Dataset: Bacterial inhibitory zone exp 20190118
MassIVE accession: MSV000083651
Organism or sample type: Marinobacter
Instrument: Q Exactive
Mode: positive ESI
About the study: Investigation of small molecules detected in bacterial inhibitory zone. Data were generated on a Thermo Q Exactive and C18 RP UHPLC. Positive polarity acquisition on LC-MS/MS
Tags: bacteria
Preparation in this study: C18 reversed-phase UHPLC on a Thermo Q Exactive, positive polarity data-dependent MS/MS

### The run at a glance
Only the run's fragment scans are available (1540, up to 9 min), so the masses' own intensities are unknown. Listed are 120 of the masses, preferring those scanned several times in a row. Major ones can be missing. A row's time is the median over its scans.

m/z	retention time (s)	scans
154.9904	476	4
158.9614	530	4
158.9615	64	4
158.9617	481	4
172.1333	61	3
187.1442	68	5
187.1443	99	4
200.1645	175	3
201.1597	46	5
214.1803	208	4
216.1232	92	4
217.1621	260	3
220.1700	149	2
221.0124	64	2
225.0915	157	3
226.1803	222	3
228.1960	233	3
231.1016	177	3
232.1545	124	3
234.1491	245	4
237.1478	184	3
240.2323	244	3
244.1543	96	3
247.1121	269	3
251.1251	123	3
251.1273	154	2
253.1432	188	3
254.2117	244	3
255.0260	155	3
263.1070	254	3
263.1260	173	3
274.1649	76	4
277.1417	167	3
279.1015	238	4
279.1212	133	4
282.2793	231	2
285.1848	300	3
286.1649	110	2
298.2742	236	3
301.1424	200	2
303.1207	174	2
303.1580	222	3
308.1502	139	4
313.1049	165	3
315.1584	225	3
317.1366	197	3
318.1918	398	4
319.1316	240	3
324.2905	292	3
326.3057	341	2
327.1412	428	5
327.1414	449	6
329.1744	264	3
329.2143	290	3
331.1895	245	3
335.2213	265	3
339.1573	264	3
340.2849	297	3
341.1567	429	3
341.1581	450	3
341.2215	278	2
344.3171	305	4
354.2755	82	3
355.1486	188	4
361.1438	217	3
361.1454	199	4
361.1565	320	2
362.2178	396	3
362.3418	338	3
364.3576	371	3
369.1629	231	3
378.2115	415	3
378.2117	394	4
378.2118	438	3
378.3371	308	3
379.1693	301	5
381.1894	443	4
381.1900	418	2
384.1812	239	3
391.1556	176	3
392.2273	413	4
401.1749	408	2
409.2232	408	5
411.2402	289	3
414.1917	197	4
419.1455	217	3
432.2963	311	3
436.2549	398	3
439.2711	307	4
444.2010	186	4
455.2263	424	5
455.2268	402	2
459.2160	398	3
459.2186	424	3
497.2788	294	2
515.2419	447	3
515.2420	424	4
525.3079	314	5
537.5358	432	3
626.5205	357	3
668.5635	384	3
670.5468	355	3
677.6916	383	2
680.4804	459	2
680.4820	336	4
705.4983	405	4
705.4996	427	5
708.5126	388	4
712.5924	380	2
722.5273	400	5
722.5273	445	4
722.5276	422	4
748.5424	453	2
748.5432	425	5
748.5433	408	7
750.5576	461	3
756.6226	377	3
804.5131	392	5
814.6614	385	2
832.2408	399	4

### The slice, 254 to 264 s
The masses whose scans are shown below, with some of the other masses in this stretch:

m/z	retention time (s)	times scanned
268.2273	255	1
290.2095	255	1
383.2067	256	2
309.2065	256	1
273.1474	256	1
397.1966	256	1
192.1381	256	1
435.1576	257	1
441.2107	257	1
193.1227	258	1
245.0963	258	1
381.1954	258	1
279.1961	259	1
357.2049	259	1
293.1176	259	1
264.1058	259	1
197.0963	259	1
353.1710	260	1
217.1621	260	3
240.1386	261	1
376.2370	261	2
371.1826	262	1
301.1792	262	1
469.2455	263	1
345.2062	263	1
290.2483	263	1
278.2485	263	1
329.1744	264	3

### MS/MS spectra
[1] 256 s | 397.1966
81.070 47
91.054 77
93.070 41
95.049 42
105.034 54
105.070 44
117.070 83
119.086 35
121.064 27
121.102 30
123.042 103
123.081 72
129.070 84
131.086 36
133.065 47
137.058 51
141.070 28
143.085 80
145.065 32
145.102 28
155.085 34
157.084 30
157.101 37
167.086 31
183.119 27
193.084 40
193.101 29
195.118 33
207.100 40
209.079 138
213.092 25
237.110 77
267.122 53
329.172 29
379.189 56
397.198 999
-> Mass differences fit H2O to 379.189. Fragment formulas: 209.079 C9H14NaO4+, 129.070 C10H9+, 123.042 C5H8NaO2+, 117.070 C9H9+. Ion formula probably C22H30NaO5+. Confidence 0.66.
Chance of each structure for C22H30O5 [M+Na]+: Cicaprost, CCC#CCC(C)C(O)C#CC1C(O)CC2CC(=CCOCC(=O)O)CC21 0.23 | other 0.77

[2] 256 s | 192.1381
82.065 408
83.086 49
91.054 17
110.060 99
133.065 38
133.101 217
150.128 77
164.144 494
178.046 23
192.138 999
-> Likely formula C12H17NO ([M+H]+, ion C12H18NO+). Confidence 0.96.
Chance of each structure for C12H17NO [M+H]+: 5-cyclohexyl-1-methylpyrrole-2-carbaldehyde, Cn1c(C=O)ccc1C1CCCCC1 0.45 | 5-cyclohexyl-1-methylpyrrole-3-carbaldehyde, Cn1cc(C=O)cc1C1CCCCC1 0.11 | other 0.44

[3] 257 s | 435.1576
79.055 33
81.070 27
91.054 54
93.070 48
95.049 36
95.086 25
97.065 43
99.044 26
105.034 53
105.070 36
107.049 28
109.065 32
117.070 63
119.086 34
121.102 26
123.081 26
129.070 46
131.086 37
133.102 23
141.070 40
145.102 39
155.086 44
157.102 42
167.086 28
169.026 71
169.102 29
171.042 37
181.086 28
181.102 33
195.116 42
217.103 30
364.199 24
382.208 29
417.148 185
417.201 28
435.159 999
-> Mass differences fit H2O to 417.148. Fragments with one fitting formula: 155.086 C12H11+, 129.070 C10H9+, 117.070 C9H9+, 93.070 C7H9+, 91.054 C7H7+. Commonly read as 91.054 (benzyl or tropylium), though other structures fit. Tentative formulas, best first: C21H27N2O6S+ 0.23; C24H23N2O6+ 0.14; C17H27N2O11+ 0.14. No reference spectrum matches.

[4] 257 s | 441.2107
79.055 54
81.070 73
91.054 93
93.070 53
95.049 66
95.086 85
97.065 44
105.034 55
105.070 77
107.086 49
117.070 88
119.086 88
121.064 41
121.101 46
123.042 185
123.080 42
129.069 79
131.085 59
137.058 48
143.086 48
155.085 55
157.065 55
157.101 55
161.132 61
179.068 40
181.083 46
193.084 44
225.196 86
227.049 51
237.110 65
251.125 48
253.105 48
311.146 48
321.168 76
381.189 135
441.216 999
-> Mass differences fit C2H4O2 to 381.189. Fragments with one fitting formula: 119.086 C9H11+, 105.070 C8H9+, 95.086 C7H11+, 91.054 C7H7+, 81.070 C6H9+. Commonly read as 91.054 (benzyl or tropylium), though other structures fit. No confident formula. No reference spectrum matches.

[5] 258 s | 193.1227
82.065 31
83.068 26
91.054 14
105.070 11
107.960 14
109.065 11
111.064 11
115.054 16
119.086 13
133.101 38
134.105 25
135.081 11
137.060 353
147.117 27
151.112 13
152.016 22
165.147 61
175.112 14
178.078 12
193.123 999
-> Ion formula C12H17O2+; adduct and structure open. Confidence 1.00.

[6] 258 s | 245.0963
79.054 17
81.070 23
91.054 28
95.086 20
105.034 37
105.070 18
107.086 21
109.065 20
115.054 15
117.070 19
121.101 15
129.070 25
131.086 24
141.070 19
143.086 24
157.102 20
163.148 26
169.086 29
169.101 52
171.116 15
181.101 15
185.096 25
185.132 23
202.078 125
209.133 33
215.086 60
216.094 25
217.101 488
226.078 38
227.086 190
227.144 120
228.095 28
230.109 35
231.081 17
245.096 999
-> Assigned product ions: 227.086 C18H11+, 217.101 C17H13+, 215.086 C17H11+, 129.070 C10H9+, 105.034 C7H5O+, 91.054 C7H7+. Ion formula C18H13O+; adduct and structure open. Confidence 0.99.

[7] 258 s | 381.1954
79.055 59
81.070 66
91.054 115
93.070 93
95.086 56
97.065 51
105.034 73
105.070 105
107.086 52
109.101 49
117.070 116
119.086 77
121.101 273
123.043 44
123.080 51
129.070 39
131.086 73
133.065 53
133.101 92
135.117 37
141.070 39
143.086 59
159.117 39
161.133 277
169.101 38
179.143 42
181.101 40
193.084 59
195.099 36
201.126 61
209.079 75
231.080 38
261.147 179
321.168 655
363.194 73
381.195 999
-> Fragments with one fitting formula: 161.133 C12H17+, 121.101 C9H13+, 117.070 C9H9+, 105.070 C8H9+, 91.054 C7H7+. Commonly read as 91.054 (benzyl or tropylium), though other structures fit. No confident formula. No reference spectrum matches.

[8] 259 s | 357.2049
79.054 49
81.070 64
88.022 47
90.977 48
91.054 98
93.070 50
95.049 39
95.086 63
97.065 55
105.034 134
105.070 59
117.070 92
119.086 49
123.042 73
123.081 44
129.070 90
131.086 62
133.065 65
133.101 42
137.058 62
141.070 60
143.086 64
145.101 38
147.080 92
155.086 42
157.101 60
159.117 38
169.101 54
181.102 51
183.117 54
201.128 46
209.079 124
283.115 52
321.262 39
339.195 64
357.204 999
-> Mass differences fit H2O to 339.195. Likely formula C20H30O4 ([M+Na]+, ion C20H30NaO4+). This ion alone may not settle the call. Confidence 0.77.

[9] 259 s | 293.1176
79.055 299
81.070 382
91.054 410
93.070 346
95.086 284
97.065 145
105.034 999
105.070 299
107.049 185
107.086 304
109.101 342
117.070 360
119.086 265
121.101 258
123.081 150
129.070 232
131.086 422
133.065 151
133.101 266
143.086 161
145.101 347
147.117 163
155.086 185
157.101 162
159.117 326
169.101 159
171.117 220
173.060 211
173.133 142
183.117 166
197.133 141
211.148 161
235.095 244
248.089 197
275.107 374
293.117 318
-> Ion formula probably C19H17O3+. Confidence 0.80.

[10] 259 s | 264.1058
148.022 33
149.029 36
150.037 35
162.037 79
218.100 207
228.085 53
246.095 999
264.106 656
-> Peaks explained: 246.095 C14H16NOS+, 218.100 C13H16NS+. Likely formula C14H17NO2S ([M+H]+, ion C14H18NO2S+). Confidence 1.00. Likely class: Benzothiazoles.
Chance of each structure for C14H17NO2S [M+H]+: 7-(1,3-benzothiazol-2-yl)heptanoic acid, O=C(O)CCCCCCc1nc2ccccc2s1 (in silico) 0.22 | other 0.78

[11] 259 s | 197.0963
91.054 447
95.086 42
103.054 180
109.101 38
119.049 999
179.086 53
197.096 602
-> Assigned product ions: 179.086 C14H11+, 119.049 C8H7O+, 103.054 C8H7+, 91.054 C7H7+. Ion formula C14H13O+; adduct and structure open. Confidence 1.00.

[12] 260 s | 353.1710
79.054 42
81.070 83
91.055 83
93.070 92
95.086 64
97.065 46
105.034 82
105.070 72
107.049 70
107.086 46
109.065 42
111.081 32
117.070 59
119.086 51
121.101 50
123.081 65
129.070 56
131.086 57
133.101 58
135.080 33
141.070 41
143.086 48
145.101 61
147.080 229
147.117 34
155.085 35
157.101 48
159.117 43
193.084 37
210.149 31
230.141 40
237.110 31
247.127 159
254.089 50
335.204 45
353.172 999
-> Likely formula C20H26O4 ([M+Na]+, ion C20H26NaO4+). This ion alone may not settle the call. Confidence 0.72.

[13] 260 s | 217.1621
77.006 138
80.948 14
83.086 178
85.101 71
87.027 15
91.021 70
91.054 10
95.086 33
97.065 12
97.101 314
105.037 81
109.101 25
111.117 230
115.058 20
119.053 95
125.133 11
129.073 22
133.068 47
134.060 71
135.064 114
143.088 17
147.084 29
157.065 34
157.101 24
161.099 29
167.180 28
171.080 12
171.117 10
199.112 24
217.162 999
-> Ion formula probably C12H25OS+. Confidence 0.70.

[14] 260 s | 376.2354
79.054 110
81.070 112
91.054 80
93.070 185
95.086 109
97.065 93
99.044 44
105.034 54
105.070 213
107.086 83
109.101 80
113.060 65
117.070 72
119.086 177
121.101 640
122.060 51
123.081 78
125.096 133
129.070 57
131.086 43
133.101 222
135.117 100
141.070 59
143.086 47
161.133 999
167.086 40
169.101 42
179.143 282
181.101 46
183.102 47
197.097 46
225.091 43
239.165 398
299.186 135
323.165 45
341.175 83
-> Likely formula C18H30O7 ([M+NH4]+, ion C18H34NO7+). A better scan would help confirm this. Confidence 0.91.

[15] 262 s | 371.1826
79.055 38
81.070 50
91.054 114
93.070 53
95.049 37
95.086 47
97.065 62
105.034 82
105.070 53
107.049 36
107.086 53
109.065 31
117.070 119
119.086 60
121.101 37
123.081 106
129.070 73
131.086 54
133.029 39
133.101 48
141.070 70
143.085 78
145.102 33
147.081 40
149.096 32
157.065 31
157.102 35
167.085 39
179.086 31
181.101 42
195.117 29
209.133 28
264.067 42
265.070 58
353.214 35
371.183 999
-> Ion formula probably C20H28NaO5+. This ion alone may not settle the call. Confidence 0.68.

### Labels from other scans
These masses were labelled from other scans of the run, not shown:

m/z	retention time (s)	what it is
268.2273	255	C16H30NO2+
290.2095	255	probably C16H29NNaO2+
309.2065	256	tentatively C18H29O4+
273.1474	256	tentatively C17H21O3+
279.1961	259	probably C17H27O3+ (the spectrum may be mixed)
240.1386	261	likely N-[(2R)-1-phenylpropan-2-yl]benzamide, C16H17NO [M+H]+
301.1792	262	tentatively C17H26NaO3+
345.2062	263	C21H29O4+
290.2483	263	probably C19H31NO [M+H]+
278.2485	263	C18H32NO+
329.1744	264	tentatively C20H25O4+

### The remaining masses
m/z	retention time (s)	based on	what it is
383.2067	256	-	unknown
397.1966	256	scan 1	tentatively C22H30NaO5+
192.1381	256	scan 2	probably C12H17NO [M+H]+
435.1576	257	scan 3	unknown
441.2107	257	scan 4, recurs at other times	unknown (perhaps background, or a peak's tail)
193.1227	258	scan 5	C12H17O2+
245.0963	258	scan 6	C18H13O+
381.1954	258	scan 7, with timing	probably [M+Na]+ of the molecule that gives 376.2370 (C18H30O7)
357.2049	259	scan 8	probably C20H30O4 [M+Na]+
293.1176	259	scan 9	tentatively C19H17O3+
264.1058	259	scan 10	probably C14H17NO2S [M+H]+
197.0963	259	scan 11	C14H13O+
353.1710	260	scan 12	probably C20H26O4 [M+Na]+
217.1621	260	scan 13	tentatively C12H25OS+
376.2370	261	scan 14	probably C18H30O7 [M+NH4]+
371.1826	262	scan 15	tentatively C20H28NaO5+
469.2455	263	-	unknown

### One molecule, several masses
- At 261 s, 2 masses probably come from one molecule, C18H30O7: 376.2370 [M+NH4]+ and 381.1954 [M+Na]+.